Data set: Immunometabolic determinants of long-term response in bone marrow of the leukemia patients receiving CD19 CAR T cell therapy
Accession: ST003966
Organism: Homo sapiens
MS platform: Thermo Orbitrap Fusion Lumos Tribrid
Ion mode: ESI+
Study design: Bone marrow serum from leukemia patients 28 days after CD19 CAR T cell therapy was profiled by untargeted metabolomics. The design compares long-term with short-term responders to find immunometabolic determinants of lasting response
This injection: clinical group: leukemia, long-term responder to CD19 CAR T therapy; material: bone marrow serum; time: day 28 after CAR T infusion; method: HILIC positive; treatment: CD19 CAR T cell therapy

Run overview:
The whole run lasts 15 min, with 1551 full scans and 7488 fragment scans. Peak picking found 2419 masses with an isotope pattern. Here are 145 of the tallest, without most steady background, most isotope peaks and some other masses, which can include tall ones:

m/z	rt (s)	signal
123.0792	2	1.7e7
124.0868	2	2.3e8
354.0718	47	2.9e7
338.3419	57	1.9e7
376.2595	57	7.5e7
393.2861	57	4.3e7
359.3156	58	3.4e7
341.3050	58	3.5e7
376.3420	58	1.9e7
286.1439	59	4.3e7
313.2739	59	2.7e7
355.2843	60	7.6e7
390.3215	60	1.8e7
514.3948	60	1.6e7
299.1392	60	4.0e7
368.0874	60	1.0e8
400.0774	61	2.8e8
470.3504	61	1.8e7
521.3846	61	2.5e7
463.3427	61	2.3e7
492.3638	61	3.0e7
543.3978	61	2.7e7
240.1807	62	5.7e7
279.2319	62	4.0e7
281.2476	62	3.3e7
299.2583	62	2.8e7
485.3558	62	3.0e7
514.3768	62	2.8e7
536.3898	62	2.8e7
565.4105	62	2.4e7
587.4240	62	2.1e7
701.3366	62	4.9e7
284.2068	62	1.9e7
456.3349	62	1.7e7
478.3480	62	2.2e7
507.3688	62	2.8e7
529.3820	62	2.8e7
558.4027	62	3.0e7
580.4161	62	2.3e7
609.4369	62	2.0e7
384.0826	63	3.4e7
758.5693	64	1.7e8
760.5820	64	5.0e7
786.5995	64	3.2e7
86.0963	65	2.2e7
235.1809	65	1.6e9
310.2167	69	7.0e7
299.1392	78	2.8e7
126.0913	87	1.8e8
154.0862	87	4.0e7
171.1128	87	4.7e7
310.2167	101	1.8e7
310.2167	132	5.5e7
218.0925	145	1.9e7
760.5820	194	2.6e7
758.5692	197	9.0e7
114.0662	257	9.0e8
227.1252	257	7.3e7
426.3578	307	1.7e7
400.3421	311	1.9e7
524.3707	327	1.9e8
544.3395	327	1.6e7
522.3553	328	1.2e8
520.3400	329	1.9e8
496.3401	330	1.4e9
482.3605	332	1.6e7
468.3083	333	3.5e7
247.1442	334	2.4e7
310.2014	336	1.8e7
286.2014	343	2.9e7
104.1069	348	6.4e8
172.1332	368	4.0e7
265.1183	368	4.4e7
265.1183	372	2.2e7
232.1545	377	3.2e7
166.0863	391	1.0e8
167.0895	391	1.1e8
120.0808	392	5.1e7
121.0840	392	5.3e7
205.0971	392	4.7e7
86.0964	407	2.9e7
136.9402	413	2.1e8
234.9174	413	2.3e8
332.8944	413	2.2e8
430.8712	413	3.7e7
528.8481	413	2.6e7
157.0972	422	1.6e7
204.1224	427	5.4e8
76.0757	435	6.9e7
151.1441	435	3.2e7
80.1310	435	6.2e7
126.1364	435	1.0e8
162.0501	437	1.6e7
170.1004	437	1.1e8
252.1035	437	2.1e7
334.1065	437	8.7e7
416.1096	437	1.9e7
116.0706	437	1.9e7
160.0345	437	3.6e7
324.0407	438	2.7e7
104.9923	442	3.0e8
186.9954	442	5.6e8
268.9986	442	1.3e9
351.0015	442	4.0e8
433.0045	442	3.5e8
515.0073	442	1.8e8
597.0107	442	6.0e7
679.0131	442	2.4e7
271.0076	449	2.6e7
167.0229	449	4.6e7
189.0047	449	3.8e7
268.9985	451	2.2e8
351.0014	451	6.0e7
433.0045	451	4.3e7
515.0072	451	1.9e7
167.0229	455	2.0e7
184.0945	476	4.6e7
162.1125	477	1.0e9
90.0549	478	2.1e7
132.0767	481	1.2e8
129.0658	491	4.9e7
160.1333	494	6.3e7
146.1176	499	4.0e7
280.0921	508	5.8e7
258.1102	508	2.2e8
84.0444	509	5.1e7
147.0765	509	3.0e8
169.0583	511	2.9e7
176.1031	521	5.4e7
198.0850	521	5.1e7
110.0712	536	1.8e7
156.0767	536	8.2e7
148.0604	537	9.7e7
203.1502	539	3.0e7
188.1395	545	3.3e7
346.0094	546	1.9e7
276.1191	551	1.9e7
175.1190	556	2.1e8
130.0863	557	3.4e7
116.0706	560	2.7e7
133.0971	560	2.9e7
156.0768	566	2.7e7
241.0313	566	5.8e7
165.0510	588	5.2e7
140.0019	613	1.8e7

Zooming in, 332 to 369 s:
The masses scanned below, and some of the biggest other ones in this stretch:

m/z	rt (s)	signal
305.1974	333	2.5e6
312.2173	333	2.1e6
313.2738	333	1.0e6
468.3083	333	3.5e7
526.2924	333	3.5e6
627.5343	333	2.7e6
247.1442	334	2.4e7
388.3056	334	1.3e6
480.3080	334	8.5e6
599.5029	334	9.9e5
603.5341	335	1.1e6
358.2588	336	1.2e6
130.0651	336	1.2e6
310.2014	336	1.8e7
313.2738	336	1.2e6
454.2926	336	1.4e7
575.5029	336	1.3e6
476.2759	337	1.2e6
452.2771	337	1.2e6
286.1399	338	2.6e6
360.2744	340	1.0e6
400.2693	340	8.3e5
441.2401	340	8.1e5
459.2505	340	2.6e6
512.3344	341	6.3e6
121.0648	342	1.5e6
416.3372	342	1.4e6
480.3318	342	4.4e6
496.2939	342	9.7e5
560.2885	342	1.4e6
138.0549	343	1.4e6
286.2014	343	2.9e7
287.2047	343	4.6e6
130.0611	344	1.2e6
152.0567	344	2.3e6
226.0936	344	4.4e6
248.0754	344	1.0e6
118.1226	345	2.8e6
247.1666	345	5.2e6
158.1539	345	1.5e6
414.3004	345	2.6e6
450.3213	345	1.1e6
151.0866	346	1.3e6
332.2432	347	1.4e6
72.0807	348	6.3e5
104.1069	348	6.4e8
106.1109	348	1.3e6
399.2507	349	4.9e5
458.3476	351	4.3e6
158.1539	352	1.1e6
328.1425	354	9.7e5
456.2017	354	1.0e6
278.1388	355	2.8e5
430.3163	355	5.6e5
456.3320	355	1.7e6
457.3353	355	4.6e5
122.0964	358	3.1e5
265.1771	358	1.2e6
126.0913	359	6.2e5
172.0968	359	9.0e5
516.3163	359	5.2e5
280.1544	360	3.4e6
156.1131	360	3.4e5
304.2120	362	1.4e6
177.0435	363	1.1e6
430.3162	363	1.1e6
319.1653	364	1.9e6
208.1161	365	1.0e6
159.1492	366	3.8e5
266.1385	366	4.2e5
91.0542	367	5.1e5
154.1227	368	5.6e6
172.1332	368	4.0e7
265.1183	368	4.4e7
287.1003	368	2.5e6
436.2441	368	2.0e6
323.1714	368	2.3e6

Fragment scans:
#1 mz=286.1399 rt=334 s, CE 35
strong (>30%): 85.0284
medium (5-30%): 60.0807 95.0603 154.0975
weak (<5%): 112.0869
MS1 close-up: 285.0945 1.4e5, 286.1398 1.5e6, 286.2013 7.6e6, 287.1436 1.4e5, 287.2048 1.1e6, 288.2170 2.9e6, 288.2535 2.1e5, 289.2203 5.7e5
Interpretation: By mass alone: 95.0603 C5H7N2+, 85.0284 C4H5O2+, 60.0807 C3H10N+. Commonly read as 85.0284 (the acylcarnitine marker), though other structures fit. The spectrum may be mixed.

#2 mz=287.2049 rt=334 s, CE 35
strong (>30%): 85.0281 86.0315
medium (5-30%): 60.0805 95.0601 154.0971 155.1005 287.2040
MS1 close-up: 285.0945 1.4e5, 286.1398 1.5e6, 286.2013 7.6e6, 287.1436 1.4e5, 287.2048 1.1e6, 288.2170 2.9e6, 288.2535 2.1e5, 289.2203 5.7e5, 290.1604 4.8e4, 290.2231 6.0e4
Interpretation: Ion formula C15H28NO4+; adduct and structure open. Estimated probability 0.98. Likely class: Fatty Acyls. What was isolated is the M+1 isotope of that ion.

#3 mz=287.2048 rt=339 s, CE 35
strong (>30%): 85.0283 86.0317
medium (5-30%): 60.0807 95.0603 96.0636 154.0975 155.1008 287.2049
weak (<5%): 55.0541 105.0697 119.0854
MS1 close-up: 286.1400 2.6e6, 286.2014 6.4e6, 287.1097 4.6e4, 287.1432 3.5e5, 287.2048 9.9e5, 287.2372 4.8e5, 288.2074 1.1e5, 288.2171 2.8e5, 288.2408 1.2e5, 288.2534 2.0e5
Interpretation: Ion formula C15H28NO4+; adduct and structure open. Estimated probability 0.98. Likely class: Fatty Acyls. What was isolated is the M+1 isotope of that ion.

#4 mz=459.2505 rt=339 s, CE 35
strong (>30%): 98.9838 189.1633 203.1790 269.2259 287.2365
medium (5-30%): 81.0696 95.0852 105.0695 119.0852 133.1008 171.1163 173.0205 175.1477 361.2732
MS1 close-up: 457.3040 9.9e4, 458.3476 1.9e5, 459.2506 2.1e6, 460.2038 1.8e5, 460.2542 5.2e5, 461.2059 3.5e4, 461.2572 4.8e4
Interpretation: Precursor loses H3PO4 to 361.2732. A weak lead: LPA 20:4, C23H39O7P, [M+H]+. Estimated probability 0.65.

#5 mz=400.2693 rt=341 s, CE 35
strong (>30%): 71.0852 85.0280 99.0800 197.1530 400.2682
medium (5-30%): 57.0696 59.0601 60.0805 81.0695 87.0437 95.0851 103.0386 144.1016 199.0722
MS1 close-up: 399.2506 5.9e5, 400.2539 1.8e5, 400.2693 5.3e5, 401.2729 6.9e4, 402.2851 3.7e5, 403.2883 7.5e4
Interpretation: C21H38NO6+; most likely C21H37NO6 as [M+H]+. No structure assigned. Estimated probability 0.79.

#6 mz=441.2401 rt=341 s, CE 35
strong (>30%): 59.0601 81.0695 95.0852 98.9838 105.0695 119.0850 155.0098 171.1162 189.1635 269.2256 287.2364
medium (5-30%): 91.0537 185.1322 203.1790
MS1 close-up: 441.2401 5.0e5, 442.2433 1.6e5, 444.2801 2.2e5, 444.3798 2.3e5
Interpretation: Elutes with scan 4, and together they fit one molecule, C23H39O7P, as [M+H]+ there and [M+H-H2O]+ here. The ion is then C23H38O6P+.

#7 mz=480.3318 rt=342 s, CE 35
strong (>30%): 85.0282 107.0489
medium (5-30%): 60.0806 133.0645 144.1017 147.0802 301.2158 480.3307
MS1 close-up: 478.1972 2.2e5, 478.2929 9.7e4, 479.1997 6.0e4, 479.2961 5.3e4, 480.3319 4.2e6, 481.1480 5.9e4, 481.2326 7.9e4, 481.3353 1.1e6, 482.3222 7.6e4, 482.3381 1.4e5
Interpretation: Level 3: CAR 20:4;O2 | C27H45NO6 | [M+H]+.

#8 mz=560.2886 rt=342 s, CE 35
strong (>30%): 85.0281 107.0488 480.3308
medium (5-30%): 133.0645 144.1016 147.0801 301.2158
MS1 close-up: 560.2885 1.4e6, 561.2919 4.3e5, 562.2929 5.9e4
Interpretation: Peaks explained: 480.3308 C27H46NO6+, 301.2158 C20H29O2+, 107.0488 C7H7O+, 85.0281 C4H5O2+. Formula only (level 4): ion C27H46NO9S+; adduct uncertain.

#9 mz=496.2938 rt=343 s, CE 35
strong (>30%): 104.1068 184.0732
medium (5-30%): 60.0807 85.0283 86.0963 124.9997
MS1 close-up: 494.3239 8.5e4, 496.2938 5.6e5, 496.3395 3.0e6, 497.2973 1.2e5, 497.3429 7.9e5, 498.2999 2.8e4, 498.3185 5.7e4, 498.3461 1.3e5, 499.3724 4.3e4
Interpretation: By mass alone: 104.1068 C5H14NO+, 86.0963 C5H12N+, 85.0283 C4H5O2+, 60.0807 C3H10N+. Commonly read as 104.1068 (choline), though other structures fit. Tentative formulas, best first: C23H48NO6P2+ 0.17. The spectrum may be mixed.

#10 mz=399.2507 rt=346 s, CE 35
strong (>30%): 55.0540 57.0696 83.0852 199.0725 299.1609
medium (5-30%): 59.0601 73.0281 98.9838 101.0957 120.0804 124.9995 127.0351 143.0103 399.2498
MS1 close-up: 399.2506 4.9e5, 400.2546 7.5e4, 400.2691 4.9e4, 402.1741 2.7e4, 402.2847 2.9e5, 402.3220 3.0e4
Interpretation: Tentative formulas, best first: C18H40O7P+ 0.83; C23H36NaO4+ 0.12. The first would be C18H39O7P as [M+H]+. Assuming C18H40O7P+: fragment formulas: 199.0725 C6H16O5P+, 83.0852 C6H11+, 57.0696 C4H9+, 55.0540 C4H7+.

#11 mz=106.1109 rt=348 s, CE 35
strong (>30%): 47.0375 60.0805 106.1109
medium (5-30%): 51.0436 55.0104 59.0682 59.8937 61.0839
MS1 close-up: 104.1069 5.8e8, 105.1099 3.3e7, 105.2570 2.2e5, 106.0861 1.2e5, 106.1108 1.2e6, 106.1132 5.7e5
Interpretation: Precursor loses C3H9N to 47.0375. By mass alone: 60.0805 C3H10N+.

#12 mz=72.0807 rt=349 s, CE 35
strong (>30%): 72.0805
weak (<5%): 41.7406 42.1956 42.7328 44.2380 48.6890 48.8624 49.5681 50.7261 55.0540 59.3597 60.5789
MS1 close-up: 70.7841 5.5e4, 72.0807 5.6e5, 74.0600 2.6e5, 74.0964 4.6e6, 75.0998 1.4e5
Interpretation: Precursor loses NH3 to 55.0540. Ion formula C4H10N+; adduct and structure open. This scan alone may not settle the call.

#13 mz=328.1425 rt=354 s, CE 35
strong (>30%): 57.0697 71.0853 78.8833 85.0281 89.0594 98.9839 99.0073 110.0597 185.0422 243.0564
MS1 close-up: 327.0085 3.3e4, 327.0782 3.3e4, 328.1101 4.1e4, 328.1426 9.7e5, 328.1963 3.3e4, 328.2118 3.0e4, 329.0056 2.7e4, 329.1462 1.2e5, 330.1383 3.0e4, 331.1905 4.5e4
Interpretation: Ion formula C12H26NO7S+; adduct and structure open. Estimated probability 0.98. Likely class: Fatty Acyls. This scan alone may not settle the call.

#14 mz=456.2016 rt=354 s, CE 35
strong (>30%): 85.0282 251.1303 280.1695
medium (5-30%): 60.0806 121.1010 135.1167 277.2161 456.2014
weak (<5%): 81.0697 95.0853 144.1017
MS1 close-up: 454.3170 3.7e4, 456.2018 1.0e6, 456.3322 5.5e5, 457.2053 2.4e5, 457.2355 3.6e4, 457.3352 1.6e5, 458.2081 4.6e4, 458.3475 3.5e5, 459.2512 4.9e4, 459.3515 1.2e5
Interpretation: Precursor loses C6H8O6 to 280.1695. By mass alone: 135.1167 C10H15+, 121.1010 C9H13+, 85.0282 C4H5O2+, 60.0806 C3H10N+. Commonly read as 85.0282 (the acylcarnitine marker), though other structures fit.

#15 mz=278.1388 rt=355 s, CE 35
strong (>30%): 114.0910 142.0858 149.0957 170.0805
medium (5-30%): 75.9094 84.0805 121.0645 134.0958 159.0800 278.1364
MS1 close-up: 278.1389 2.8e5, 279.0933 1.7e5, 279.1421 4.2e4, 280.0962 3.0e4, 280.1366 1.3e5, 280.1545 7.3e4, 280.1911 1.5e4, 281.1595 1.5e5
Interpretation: Ion formula C15H20NO4+; adduct and structure open. Estimated probability 0.99. Likely class: Carboxylic acids and derivatives.

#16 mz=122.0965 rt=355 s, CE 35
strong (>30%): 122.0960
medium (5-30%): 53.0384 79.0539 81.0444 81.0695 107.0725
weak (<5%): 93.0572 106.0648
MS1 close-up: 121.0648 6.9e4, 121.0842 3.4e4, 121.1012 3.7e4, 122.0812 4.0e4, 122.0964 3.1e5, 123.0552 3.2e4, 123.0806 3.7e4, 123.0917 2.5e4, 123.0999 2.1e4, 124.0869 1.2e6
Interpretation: Fragment formulas: 106.0648 C7H8N+, 81.0695 C6H9+, 79.0539 C6H7+, 53.0384 C4H5+. C8H12N+; most likely C8H11N as [M+H]+. No structure assigned. Estimated probability 0.93. Likely class: Pyridines and derivatives.
Ranked candidates for C8H11N [M+H]+:
- 2,4,6-Trimethylpyridine, Cc1cc(C)nc(C)c1, p=0.27
- 2,3,6-trimethylpyridine, Cc1ccc(C)c(C)n1, p=0.15
- something else, p=0.58

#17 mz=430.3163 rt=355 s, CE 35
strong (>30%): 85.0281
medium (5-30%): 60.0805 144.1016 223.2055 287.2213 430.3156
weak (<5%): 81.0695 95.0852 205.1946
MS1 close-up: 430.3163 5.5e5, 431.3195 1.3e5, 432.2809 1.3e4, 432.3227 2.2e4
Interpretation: Lipid: CAR 16:1;O2 (C23H43NO6, [M+H]+). Only the carbons, unsaturation and extra oxygens of the chain are known.

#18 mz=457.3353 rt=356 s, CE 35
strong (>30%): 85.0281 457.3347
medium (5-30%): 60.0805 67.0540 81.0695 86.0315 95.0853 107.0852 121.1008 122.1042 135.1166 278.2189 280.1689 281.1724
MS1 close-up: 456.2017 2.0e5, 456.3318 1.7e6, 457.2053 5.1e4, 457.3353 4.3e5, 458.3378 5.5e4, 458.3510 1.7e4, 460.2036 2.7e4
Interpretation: Probably CAR 18:2;O2, C25H45NO6, as [M+H]+. What was isolated is the M+1 isotope of that ion. Estimated probability 0.81.

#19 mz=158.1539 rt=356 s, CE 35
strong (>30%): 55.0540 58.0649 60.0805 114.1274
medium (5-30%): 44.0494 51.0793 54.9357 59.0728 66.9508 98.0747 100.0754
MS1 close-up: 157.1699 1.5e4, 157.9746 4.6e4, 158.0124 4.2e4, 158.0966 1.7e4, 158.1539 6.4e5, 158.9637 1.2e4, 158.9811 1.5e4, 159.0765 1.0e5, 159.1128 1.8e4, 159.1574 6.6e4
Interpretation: Assigned product ions: 114.1274 C7H16N+, 55.0540 C4H7+. Ion formula C9H20NO+; adduct and structure open. Estimated probability 0.99.
Ranked candidates for C9H20NO [M]+:
- CCCCC(C=O)[N+](C)(C)C (in silico), p=0.06
- trimethyl(2-oxohexyl)azanium, CCCCC(=O)C[N+](C)(C)C, p=0.06
- CC(C)CC(C=O)[N+](C)(C)C (in silico), p=0.03
- something else, p=0.85

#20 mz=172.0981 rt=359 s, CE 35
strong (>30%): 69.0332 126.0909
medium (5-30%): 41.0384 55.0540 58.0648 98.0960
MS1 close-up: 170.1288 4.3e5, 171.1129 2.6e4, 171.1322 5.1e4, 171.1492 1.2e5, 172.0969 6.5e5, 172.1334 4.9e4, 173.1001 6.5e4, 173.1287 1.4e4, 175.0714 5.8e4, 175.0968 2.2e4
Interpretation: By mass alone: 126.0909 C7H12NO+, 98.0960 C6H12N+, 69.0332 C4H5O+, 58.0648 C3H8N+, 41.0384 C3H5+.

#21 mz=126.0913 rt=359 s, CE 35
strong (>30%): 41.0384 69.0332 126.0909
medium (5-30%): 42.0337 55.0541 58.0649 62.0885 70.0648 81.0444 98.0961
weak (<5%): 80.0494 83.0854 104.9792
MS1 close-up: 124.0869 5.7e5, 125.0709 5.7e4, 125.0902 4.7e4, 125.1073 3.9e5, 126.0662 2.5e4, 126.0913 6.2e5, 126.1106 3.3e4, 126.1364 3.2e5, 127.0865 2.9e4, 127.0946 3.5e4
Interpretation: Ion formula C7H12NO+; adduct and structure open. Estimated probability 1.00.

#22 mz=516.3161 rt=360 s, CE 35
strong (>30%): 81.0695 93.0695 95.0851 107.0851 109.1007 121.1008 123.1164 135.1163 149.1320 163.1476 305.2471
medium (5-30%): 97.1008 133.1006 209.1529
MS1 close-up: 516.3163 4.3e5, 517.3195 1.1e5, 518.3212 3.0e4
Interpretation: C26H46NO9+; most likely C26H42O9 as [M+NH4]+. No structure assigned. Estimated probability 0.97.

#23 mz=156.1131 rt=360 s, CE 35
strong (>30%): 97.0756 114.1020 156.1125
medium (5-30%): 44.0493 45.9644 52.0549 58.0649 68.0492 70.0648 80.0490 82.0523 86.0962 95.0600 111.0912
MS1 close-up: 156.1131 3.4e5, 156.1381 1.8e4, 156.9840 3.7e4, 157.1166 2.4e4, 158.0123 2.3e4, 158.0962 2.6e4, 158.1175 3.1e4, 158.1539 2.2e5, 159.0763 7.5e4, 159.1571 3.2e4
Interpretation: Ion formula C7H14N3O+; adduct and structure open. Estimated probability 0.98.

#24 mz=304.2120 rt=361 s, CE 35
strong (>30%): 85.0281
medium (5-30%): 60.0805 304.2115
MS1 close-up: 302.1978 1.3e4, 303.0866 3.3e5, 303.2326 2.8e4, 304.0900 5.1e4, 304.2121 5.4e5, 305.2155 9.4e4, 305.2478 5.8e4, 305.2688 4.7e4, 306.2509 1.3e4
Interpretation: CAR 8:0;O, C15H29NO5, [M+H]+; acylcarnitine by its class-specific fragments. The places of the oxygens and of any double bond are not determined.

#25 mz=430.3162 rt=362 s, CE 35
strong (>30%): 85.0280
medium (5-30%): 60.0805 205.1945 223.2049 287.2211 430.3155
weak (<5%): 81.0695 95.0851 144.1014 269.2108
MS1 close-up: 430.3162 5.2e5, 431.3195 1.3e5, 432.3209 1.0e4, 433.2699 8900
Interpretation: Fragments are those of a acylcarnitine. Mass fits CAR 16:1;O2, C23H43NO6, as [M+H]+.

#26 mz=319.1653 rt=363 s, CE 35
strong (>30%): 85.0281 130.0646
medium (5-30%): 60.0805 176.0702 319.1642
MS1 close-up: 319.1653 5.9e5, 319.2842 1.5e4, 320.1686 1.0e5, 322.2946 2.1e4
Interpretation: Peaks explained: 130.0646 C9H8N+, 85.0281 C4H5O2+. C17H23N2O4+; most likely C17H22N2O4 as [M+H]+. No structure assigned. Estimated probability 0.88. Likely class: Indoles and derivatives.
Ranked candidates for C17H22N2O4 [M+H]+:
- C[N+](C)(C)CC(CC(=O)[O-])OC(=O)Cc1c[nH]c2ccccc12, p=0.37
- something else, p=0.63

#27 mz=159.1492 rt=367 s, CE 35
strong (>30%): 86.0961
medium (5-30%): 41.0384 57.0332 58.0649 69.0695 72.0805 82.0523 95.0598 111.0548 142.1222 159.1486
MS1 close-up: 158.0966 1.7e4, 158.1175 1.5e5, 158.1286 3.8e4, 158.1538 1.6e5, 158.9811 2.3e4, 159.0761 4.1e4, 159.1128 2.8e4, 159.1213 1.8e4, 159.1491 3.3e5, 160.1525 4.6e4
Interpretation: C8H19N2O+; most likely C8H18N2O as [M+H]+. No structure assigned. Estimated probability 0.97. Likely class: Carboxylic acids and derivatives.

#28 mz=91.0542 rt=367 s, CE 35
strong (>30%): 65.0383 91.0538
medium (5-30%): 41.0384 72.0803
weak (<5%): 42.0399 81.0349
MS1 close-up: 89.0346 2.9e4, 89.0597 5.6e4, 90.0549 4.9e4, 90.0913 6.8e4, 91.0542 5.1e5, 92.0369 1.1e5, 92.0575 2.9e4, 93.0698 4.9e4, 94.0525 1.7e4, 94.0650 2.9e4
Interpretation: Fragments: 65.0383 C5H5+, 41.0384 C3H5+. Ion formula C7H7+; adduct and structure open. Estimated probability 0.92.

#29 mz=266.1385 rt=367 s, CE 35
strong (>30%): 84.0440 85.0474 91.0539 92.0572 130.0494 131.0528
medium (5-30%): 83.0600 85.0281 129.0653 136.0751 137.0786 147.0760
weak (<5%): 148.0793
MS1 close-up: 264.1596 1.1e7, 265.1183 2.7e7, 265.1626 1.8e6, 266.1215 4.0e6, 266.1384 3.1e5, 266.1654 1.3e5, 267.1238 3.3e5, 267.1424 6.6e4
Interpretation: By mass alone: 130.0494 C5H8NO3+, 129.0653 C5H9N2O2+, 91.0539 C7H7+, 85.0281 C4H5O2+, 84.0440 C4H6NO+. Commonly read as 91.0539 (benzyl or tropylium), 84.0440 (glutamate or glutamine fragment), though other structures fit. The spectrum may be mixed.

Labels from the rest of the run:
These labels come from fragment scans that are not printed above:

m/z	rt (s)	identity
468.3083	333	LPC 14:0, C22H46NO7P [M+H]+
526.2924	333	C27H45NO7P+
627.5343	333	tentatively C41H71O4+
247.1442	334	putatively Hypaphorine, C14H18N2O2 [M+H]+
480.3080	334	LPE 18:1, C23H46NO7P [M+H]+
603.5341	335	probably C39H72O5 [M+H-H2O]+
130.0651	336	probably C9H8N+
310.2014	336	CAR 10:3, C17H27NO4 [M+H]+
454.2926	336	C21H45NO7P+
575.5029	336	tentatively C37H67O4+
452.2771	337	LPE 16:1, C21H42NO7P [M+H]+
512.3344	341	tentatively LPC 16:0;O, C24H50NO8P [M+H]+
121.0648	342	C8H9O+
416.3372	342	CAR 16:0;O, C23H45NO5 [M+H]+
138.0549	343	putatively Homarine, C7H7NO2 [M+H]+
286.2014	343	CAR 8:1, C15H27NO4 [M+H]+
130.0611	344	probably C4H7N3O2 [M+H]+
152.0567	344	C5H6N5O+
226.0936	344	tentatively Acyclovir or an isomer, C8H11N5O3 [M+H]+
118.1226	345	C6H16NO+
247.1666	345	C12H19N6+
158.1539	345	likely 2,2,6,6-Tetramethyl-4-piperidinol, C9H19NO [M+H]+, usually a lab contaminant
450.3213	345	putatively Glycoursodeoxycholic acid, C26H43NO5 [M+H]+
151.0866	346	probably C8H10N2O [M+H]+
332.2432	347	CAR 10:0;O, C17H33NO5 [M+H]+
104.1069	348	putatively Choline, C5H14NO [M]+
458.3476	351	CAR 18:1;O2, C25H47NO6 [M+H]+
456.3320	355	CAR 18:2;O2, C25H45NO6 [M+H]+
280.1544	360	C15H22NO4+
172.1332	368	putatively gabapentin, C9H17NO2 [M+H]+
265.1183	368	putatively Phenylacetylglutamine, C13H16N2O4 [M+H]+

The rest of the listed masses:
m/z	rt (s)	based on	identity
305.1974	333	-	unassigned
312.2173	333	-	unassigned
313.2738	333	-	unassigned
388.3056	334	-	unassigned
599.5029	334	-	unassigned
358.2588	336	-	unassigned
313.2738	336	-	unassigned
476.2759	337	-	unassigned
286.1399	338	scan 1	unassigned
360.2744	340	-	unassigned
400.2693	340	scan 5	probably C21H37NO6 [M+H]+
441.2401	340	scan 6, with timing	probably [M+H-H2O]+ of the molecule that gives 459.2505 (tentatively LPA 20:4)
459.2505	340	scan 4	tentatively LPA 20:4, C23H39O7P [M+H]+
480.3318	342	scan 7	CAR 20:4;O2, C27H45NO6 [M+H]+
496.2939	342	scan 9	unassigned
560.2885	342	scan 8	C27H46NO9S+
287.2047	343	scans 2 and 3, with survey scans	probably an isotope peak of 286.2014
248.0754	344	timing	probably [M+Na]+ of the molecule that gives 226.0936 (tentatively Acyclovir or an isomer)
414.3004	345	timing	probably [M+H-2H2O]+ of the molecule that gives 450.3213 (putatively Glycoursodeoxycholic acid)
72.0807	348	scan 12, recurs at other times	probably C4H10N+ (perhaps background, or a peak's tail)
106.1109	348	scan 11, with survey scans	probably an isotope peak of 104.1069
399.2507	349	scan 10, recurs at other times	unassigned (perhaps background, or a peak's tail)
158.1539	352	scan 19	C9H20NO+
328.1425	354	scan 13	probably C12H26NO7S+
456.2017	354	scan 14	unassigned
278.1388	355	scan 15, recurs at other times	C15H20NO4+ (perhaps background, or a peak's tail)
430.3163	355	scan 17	CAR 16:1;O2, C23H43NO6 [M+H]+
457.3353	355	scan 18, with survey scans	probably an isotope peak of 456.3320
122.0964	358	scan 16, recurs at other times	probably C8H11N [M+H]+ (perhaps background, or a peak's tail)
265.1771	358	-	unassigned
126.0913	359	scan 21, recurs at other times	C7H12NO+ (perhaps background, or a peak's tail)
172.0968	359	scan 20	unassigned
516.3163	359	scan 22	probably C26H42O9 [M+NH4]+
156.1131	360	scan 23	C7H14N3O+
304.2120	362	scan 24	CAR 8:0;O, C15H29NO5 [M+H]+
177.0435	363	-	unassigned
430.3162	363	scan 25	CAR 16:1;O2, C23H43NO6 [M+H]+
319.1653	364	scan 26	probably C17H22N2O4 [M+H]+
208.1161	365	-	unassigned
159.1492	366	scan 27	probably C8H18N2O [M+H]+
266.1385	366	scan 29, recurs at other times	unassigned (perhaps background, or a peak's tail)
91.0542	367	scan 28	C7H7+
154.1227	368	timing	probably [M+H-H2O]+ of the molecule that gives 172.1332 (putatively gabapentin)
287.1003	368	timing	probably [M+Na]+ of the molecule that gives 265.1183 (putatively Phenylacetylglutamine)
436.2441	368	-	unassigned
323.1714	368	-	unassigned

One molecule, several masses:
- At 340 s, 2 masses probably come from one molecule, tentatively LPA 20:4 (C23H39O7P): 459.2505 [M+H]+ and 441.2401 [M+H-H2O]+.
- At 344 s, 2 masses probably come from one molecule, tentatively Acyclovir or an isomer (C8H11N5O3): 226.0936 [M+H]+ and 248.0754 [M+Na]+.
- At 345 s, 2 masses probably come from one molecule, putatively Glycoursodeoxycholic acid (C26H43NO5): 450.3213 [M+H]+ and 414.3004 [M+H-2H2O]+.
- At 368 s, 2 masses probably come from one molecule, putatively Phenylacetylglutamine (C13H16N2O4): 265.1183 [M+H]+ and 287.1003 [M+Na]+.
- At 368 s, 2 masses probably come from one molecule, putatively gabapentin (C9H17NO2): 172.1332 [M+H]+ and 154.1227 [M+H-H2O]+.